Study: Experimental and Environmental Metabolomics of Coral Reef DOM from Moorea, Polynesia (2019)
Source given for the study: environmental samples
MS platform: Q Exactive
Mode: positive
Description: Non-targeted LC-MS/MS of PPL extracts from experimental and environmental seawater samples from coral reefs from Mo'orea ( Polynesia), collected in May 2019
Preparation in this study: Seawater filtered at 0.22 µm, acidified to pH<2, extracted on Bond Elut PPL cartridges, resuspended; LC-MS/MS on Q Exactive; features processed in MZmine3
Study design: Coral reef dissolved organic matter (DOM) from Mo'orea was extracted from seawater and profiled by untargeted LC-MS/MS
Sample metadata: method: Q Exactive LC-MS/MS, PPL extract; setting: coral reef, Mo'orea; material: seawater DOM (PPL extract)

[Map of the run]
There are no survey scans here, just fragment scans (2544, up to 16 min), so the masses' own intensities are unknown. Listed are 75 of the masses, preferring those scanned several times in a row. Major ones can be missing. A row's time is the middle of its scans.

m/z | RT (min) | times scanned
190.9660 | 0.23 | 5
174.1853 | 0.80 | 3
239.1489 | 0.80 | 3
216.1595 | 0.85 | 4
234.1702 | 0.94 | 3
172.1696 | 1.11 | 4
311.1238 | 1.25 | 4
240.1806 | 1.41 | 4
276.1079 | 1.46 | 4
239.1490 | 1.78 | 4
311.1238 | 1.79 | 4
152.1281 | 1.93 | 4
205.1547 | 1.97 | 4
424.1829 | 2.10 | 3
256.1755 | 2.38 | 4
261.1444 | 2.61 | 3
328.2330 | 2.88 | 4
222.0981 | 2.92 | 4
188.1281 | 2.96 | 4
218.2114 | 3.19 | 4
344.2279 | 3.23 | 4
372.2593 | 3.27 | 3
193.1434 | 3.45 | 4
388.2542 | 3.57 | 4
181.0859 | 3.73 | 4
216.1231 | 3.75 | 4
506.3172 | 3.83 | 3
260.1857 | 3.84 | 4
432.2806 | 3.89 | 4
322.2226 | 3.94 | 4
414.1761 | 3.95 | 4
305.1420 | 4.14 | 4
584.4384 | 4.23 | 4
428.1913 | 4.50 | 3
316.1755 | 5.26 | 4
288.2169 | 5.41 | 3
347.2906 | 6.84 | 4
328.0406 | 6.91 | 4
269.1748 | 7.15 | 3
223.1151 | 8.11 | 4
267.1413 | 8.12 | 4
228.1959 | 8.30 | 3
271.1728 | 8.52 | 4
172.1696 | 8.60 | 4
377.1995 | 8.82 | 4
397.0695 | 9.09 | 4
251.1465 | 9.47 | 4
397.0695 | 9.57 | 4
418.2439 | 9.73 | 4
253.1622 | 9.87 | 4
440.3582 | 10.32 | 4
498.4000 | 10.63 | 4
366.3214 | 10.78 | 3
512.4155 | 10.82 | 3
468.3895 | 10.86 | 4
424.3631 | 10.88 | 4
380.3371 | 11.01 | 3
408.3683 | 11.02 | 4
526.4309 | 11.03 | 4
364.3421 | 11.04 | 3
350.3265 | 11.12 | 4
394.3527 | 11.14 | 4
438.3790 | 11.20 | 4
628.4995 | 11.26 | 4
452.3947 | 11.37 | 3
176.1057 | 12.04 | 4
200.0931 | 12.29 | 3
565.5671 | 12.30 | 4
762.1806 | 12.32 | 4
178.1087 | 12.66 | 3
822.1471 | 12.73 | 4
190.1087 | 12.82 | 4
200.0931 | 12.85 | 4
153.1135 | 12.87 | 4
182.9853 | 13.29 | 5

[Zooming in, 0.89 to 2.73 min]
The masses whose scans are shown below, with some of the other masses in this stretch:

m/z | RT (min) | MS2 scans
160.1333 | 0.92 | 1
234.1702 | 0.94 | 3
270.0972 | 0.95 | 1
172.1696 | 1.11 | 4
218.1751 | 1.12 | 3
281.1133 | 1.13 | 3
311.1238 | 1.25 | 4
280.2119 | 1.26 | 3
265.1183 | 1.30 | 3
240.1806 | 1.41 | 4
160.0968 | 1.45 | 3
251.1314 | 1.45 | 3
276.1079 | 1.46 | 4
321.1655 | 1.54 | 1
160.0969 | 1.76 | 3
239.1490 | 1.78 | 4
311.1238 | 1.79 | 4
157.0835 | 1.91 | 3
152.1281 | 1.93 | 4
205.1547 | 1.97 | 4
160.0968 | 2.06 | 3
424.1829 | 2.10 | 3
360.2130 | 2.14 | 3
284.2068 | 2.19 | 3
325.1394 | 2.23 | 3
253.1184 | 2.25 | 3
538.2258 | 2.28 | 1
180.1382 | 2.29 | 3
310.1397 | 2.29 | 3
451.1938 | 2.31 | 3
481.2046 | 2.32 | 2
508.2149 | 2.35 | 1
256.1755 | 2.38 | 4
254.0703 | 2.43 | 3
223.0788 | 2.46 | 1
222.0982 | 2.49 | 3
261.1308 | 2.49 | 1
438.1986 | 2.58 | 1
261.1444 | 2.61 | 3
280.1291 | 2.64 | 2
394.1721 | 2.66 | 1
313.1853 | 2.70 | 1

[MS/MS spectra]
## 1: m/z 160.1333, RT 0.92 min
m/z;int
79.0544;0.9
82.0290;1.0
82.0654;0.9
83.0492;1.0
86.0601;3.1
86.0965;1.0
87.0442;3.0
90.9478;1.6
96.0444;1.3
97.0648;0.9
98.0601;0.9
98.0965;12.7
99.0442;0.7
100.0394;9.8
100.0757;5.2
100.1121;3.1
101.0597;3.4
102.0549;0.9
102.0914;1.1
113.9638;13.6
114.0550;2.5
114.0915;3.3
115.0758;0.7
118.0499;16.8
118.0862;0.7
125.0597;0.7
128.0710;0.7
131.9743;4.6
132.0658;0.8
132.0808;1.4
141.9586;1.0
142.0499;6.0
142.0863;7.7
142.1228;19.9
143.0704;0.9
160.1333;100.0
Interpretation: Ion formula C8H18NO2+; adduct and structure open.

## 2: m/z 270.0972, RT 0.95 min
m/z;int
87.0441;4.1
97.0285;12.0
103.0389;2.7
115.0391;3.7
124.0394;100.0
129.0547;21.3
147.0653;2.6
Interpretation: Ion formula probably C12H16NO6+. Confidence 0.82.
Peaks:
87.0441 C4H7O2+
97.0285 C5H5O2+
124.0394 C6H6NO2+
129.0547 C6H9O3+

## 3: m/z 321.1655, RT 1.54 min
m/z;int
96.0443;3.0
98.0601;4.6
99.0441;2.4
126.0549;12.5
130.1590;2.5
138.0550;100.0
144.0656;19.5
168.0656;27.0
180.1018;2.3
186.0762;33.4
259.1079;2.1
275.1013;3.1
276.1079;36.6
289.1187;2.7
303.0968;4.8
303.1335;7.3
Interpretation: Ion formula C13H25N2O7+; adduct and structure open. Confidence 1.00. Likely class: Organooxygen compounds.
Peaks:
98.0601 C5H8NO+
126.0549 C6H8NO2+
138.0550 C7H8NO2+
144.0656 C6H10NO3+
168.0656 C8H10NO3+
186.0762 C8H12NO4+
276.1079 C11H18NO7+ (loss of C2H7N)

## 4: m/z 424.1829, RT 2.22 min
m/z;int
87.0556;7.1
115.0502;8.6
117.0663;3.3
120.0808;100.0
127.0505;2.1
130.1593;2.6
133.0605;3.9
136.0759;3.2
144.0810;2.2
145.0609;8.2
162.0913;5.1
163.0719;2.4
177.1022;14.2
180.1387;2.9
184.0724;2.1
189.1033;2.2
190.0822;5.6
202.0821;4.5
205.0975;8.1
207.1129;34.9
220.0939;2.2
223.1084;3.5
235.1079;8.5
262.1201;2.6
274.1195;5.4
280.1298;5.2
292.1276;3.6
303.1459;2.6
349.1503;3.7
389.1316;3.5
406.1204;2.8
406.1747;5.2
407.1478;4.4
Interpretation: C18H26N5O7+; most likely C18H25N5O7 as [M+H]+. No structure assigned. Confidence 0.97. Likely class: Polypeptides.
Possible structures for C18H25N5O7 [M+H]+ (probability):
NC(CO)C(=O)NC(Cc1ccccc1)C(=O)NCC(=O)NCC(=O)NCC(=O)O (in silico) (0.17)
not listed (0.83)
Peaks:
87.0556 C3H7N2O+
115.0502 C4H7N2O2+
120.0808 C8H10N+
145.0609 C5H9N2O3+
162.0913 C10H12NO+
177.1022 C10H13N2O+
190.0822 C6H12N3O4+
202.0821 C7H12N3O4+
205.0975 C11H13N2O2+
207.1129 C11H15N2O2+
235.1079 C12H15N2O3+
274.1195 C14H16N3O3+
280.1298 C13H18N3O4+

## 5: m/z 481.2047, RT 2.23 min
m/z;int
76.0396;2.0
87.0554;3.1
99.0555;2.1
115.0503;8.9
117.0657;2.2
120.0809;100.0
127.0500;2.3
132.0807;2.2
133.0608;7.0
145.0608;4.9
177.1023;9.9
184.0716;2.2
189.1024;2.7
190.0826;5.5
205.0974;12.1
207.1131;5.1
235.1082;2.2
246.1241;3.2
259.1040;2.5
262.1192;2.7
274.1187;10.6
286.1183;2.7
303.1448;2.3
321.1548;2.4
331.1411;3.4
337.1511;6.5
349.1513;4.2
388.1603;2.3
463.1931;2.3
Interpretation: C20H29N6O8+; most likely C20H28N6O8 as [M+H]+. No structure assigned. Confidence 1.00. Likely class: Polypeptides.
Peaks:
115.0503 C4H7N2O2+
120.0809 C8H10N+
133.0608 C4H9N2O3+
145.0608 C5H9N2O3+
177.1023 C10H13N2O+
190.0826 C6H12N3O4+
205.0974 C11H13N2O2+
207.1131 C11H15N2O2+
274.1187 C14H16N3O3+
337.1511 C15H21N4O5+
349.1513 C16H21N4O5+

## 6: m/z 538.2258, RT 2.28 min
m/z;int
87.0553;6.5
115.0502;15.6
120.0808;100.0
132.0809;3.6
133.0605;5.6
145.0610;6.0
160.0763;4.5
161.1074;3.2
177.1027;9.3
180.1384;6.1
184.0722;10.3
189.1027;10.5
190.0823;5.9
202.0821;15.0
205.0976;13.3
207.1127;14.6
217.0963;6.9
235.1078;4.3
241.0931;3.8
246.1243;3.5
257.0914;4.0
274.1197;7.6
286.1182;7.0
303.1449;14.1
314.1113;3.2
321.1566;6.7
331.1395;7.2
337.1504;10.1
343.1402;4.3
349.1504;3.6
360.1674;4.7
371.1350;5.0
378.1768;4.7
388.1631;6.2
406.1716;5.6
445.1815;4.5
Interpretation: C22H32N7O9+; most likely C22H31N7O9 as [M+H]+. No structure assigned. Confidence 1.00. Likely class: Polypeptides.
Possible structures for C22H31N7O9 [M+H]+ (probability):
NCC(=O)NCC(=O)NC(CO)C(=O)NC(Cc1ccccc1)C(=O)NCC(=O)NCC(=O)NCC(=O)O (in silico) (0.10)
not listed (0.90)
Peaks:
87.0553 C3H7N2O+
115.0502 C4H7N2O2+
120.0808 C8H10N+
133.0605 C4H9N2O3+
145.0610 C5H9N2O3+
160.0763 C10H10NO+
177.1027 C10H13N2O+
180.1384 C11H18NO+
189.1027 C11H13N2O+
190.0823 C6H12N3O4+
202.0821 C7H12N3O4+
205.0976 C11H13N2O2+
207.1127 C11H15N2O2+
235.1078 C12H15N2O3+
257.0914 C14H13N2O3+
274.1197 C14H16N3O3+
286.1182 C15H16N3O3+
321.1566 C15H21N4O4+
343.1402 C17H19N4O4+
360.1674 C17H22N5O4+
371.1350 C18H19N4O5+
406.1716 C18H24N5O6+

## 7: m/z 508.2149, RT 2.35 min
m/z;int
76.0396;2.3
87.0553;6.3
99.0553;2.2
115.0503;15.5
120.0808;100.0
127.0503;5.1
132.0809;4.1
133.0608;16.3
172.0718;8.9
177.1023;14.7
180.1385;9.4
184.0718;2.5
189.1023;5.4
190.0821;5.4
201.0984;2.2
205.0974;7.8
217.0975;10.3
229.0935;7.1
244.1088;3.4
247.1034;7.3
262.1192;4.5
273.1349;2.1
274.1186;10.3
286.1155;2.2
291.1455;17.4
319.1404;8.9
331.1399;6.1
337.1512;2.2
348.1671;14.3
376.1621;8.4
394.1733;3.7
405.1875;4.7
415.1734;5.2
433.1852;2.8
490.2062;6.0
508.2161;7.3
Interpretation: C21H30N7O8+; most likely C21H29N7O8 as [M+H]+. No structure assigned. Confidence 1.00. Likely class: Polypeptides.
Possible structures for C21H29N7O8 [M+H]+ (probability):
NCC(=O)NCC(=O)NCC(=O)NC(Cc1ccccc1)C(=O)NCC(=O)NCC(=O)NCC(=O)O (in silico) (0.07)
NCC(=O)NCC(=O)NC(Cc1ccccc1)C(=O)NCC(=O)NCC(=O)NCC(=O)NCC(=O)O (in silico) (0.03)
not listed (0.90)
Peaks:
87.0553 C3H7N2O+
115.0503 C4H7N2O2+
120.0808 C8H10N+
127.0503 C5H7N2O2+
132.0809 C9H10N+
133.0608 C4H9N2O3+
172.0718 C6H10N3O3+
177.1023 C10H13N2O+
180.1385 C11H18NO+
189.1023 C11H13N2O+
190.0821 C6H12N3O4+
205.0974 C11H13N2O2+
217.0975 C12H13N2O2+
229.0935 C8H13N4O4+
247.1034 C8H15N4O5+
262.1192 C13H16N3O3+
274.1186 C14H16N3O3+
291.1455 C14H19N4O3+
319.1404 C15H19N4O4+
348.1671 C16H22N5O4+
376.1621 C17H22N5O5+
405.1875 C18H25N6O5+
415.1734 C19H23N6O5+ (loss of C2H7NO3)
490.2062 C21H28N7O7+ (loss of H2O)
508.2161 C21H30N7O8+ (precursor)

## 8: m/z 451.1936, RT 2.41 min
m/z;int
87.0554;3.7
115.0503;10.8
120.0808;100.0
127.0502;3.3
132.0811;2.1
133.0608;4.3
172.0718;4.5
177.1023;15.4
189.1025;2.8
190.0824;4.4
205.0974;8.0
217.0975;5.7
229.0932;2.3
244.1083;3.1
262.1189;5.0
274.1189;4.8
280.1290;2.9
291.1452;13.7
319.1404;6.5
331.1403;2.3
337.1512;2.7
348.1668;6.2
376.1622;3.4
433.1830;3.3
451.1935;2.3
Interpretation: C19H27N6O7+; most likely C19H26N6O7 as [M+H]+. No structure assigned. Confidence 1.00. Likely class: Polypeptides.
Possible structures for C19H26N6O7 [M+H]+ (probability):
NCC(=O)NCC(=O)NCC(=O)NC(Cc1ccccc1)C(=O)NCC(=O)NCC(=O)O (0.14)
NC(Cc1ccccc1)C(=O)NCC(=O)NCC(=O)NCC(=O)NCC(=O)NCC(=O)O (0.04)
not listed (0.82)
Peaks:
115.0503 C4H7N2O2+
120.0808 C8H10N+
133.0608 C4H9N2O3+
172.0718 C6H10N3O3+
177.1023 C10H13N2O+
190.0824 C6H12N3O4+
205.0974 C11H13N2O2+
217.0975 C12H13N2O2+
262.1189 C13H16N3O3+
274.1189 C14H16N3O3+
291.1452 C14H19N4O3+
319.1404 C15H19N4O4+
348.1668 C16H22N5O4+
451.1935 C19H27N6O7+ (precursor)

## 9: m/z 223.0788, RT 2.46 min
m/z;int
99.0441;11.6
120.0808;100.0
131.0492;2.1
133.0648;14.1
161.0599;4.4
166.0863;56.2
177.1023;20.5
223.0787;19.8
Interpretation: Fragments with one fitting formula: 99.0441 C5H7O2+.

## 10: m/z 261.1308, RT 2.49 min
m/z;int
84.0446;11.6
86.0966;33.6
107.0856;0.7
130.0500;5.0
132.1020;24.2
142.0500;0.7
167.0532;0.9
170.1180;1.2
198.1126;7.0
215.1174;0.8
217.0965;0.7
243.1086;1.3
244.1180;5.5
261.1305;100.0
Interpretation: Fragments with one fitting formula: 132.1020 C6H14NO2+, 86.0966 C5H12N+, 84.0446 C4H6NO+. Possible markers: 86.0966 (leucine or isoleucine immonium), 84.0446 (glutamate or glutamine fragment).

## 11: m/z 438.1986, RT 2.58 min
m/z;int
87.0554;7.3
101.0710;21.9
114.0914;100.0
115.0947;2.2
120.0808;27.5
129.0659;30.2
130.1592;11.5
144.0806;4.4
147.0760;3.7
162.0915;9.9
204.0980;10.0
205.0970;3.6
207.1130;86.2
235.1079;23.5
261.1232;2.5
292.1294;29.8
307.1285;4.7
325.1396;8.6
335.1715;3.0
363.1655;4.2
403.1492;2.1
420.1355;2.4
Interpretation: C19H28N5O7+; most likely C19H27N5O7 as [M+H]+. No structure assigned. Confidence 0.97. Likely class: Polypeptides.
Possible structures for C19H27N5O7 [M+H]+ (probability):
CC(NC(=O)CNC(=O)C(Cc1ccccc1)NC(=O)C(N)CO)C(=O)NCC(=O)O (in silico) (0.16)
not listed (0.84)
Peaks:
87.0554 C3H7N2O+
101.0710 C4H9N2O+
114.0914 C6H12NO+
120.0808 C8H10N+
129.0659 C5H9N2O2+
130.1592 C8H20N+
144.0806 C10H10N+
162.0915 C10H12NO+
204.0980 C7H14N3O4+
207.1130 C11H15N2O2+
235.1079 C12H15N2O3+
292.1294 C14H18N3O4+
307.1285 C15H19N2O5+
325.1396 C15H21N2O6+
363.1655 C17H23N4O5+ (loss of C2H5NO2)

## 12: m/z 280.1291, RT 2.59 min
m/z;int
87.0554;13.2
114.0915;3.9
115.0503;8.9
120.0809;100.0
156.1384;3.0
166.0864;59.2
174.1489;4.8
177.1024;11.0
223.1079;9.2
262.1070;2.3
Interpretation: Likely Gly-Gly-Phe, NCC(=O)NCC(=O)NC(Cc1ccccc1)C(=O)O or a close isomer (C13H17N3O4, [M+H]+). Confidence 0.74. Likely class: Carboxylic acids and derivatives.
Peaks:
87.0554 C3H7N2O+
115.0503 C4H7N2O2+
120.0809 C8H10N+
166.0864 C9H12NO2+
177.1024 C10H13N2O+
223.1079 C11H15N2O3+ (loss of C2H3NO)

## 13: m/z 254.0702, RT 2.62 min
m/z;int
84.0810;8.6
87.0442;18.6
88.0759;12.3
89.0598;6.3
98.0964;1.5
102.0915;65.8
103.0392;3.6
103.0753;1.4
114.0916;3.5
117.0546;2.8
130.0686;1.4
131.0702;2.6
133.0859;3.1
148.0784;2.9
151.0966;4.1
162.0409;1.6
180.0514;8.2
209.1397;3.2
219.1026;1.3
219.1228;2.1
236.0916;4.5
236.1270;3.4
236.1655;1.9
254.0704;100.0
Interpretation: Fragments with one fitting formula: 151.0966 C6H15O4+, 114.0916 C6H12NO+, 103.0392 C4H7O3+, 102.0915 C5H12NO+, 89.0598 C4H9O2+, 88.0759 C4H10NO+, 87.0442 C4H7O2+, 84.0810 C5H10N+.

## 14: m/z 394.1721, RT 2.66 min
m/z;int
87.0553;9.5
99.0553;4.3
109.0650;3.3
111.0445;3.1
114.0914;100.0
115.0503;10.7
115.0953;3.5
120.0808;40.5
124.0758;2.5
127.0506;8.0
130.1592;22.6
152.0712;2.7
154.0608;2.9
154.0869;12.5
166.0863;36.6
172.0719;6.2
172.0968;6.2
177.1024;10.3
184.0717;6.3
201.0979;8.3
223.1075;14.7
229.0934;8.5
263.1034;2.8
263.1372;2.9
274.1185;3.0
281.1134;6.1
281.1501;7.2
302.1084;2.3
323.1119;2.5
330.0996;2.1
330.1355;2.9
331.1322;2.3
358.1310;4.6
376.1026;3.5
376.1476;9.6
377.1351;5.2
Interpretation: C17H24N5O6+; most likely C17H23N5O6 as [M+H]+. No structure assigned. Confidence 0.95. Likely class: Polypeptides.
Peaks:
87.0553 C3H7N2O+
99.0553 C4H7N2O+
114.0914 C6H12NO+
115.0503 C4H7N2O2+
120.0808 C8H10N+
127.0506 C5H7N2O2+
154.0869 C8H12NO2+
166.0863 C9H12NO2+
172.0719 C6H10N3O3+
172.0968 C8H14NO3+
177.1024 C10H13N2O+
184.0717 C7H10N3O3+
201.0979 C7H13N4O3+
223.1075 C11H15N2O3+
229.0934 C8H13N4O4+
281.1134 C13H17N2O5+
281.1501 C14H21N2O4+

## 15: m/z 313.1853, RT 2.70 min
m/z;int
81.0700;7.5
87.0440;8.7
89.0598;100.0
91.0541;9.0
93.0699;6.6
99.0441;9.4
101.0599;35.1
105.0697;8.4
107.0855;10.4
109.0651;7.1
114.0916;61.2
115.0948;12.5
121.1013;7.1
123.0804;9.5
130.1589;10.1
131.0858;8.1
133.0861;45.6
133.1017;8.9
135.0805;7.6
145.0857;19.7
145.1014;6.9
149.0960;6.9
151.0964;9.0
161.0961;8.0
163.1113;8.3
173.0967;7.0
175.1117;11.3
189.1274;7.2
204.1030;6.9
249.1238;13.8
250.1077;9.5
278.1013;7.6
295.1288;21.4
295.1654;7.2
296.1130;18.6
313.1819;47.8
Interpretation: C13H29O8+; most likely C13H28O8 as [M+H]+. No structure assigned. This scan alone may not settle the call. Confidence 0.72.
Peaks:
81.0700 C6H9+
87.0440 C4H7O2+
89.0598 C4H9O2+
91.0541 C7H7+
93.0699 C7H9+
99.0441 C5H7O2+
101.0599 C5H9O2+
105.0697 C8H9+
107.0855 C8H11+
109.0651 C7H9O+
121.1013 C9H13+
123.0804 C8H11O+
131.0858 C10H11+
133.0861 C6H13O3+
133.1017 C10H13+
135.0805 C9H11O+
145.0857 C7H13O3+
145.1014 C11H13+
149.0960 C10H13O+
151.0964 C6H15O4+
161.0961 C11H13O+
163.1113 C11H15O+

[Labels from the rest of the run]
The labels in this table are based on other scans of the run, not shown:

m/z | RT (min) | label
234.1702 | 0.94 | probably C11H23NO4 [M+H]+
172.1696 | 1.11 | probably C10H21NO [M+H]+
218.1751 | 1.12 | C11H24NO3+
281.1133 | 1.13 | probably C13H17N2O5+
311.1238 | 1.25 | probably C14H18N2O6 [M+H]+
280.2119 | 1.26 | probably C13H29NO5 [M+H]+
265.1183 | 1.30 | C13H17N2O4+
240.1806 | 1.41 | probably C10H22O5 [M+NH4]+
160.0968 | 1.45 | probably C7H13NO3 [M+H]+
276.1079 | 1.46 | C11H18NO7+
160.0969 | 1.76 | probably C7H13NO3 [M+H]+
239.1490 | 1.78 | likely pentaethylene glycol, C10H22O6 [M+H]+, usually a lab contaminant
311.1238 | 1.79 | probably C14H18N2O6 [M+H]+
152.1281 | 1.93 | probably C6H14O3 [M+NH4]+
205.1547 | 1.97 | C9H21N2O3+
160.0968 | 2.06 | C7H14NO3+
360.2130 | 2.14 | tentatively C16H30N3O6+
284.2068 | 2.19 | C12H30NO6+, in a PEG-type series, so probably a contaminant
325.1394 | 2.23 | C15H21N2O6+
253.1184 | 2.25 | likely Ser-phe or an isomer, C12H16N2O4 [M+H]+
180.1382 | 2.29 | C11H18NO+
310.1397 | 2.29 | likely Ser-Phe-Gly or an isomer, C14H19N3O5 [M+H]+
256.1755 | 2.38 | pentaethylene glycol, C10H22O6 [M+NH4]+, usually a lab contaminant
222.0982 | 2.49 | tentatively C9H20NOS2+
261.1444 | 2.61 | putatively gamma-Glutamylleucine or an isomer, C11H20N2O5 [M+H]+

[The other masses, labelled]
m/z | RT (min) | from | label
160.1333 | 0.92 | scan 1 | probably C8H18NO2+
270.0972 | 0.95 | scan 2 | tentatively C12H16NO6+
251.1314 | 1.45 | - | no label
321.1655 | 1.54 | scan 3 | C13H25N2O7+
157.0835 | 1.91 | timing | probably [M+Na]+ of the molecule that gives 152.1281 (C6H14O3)
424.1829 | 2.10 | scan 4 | probably C18H25N5O7 [M+H]+
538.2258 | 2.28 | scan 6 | probably C22H31N7O9 [M+H]+
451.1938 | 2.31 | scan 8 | probably C19H26N6O7 [M+H]+
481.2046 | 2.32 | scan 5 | probably C20H28N6O8 [M+H]+
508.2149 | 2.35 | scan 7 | probably C21H29N7O8 [M+H]+
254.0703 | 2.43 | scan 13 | no label
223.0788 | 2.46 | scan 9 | no label
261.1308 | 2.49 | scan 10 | no label
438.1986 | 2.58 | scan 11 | probably C19H27N5O7 [M+H]+
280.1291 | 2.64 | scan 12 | likely Gly-Gly-Phe or an isomer, C13H17N3O4 [M+H]+
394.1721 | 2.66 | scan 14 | probably C17H23N5O6 [M+H]+
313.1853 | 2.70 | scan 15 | probably C13H28O8 [M+H]+

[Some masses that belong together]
- At 1.93 min, 2 masses probably come from one molecule, C6H14O3: 152.1281 [M+NH4]+ and 157.0835 [M+Na]+.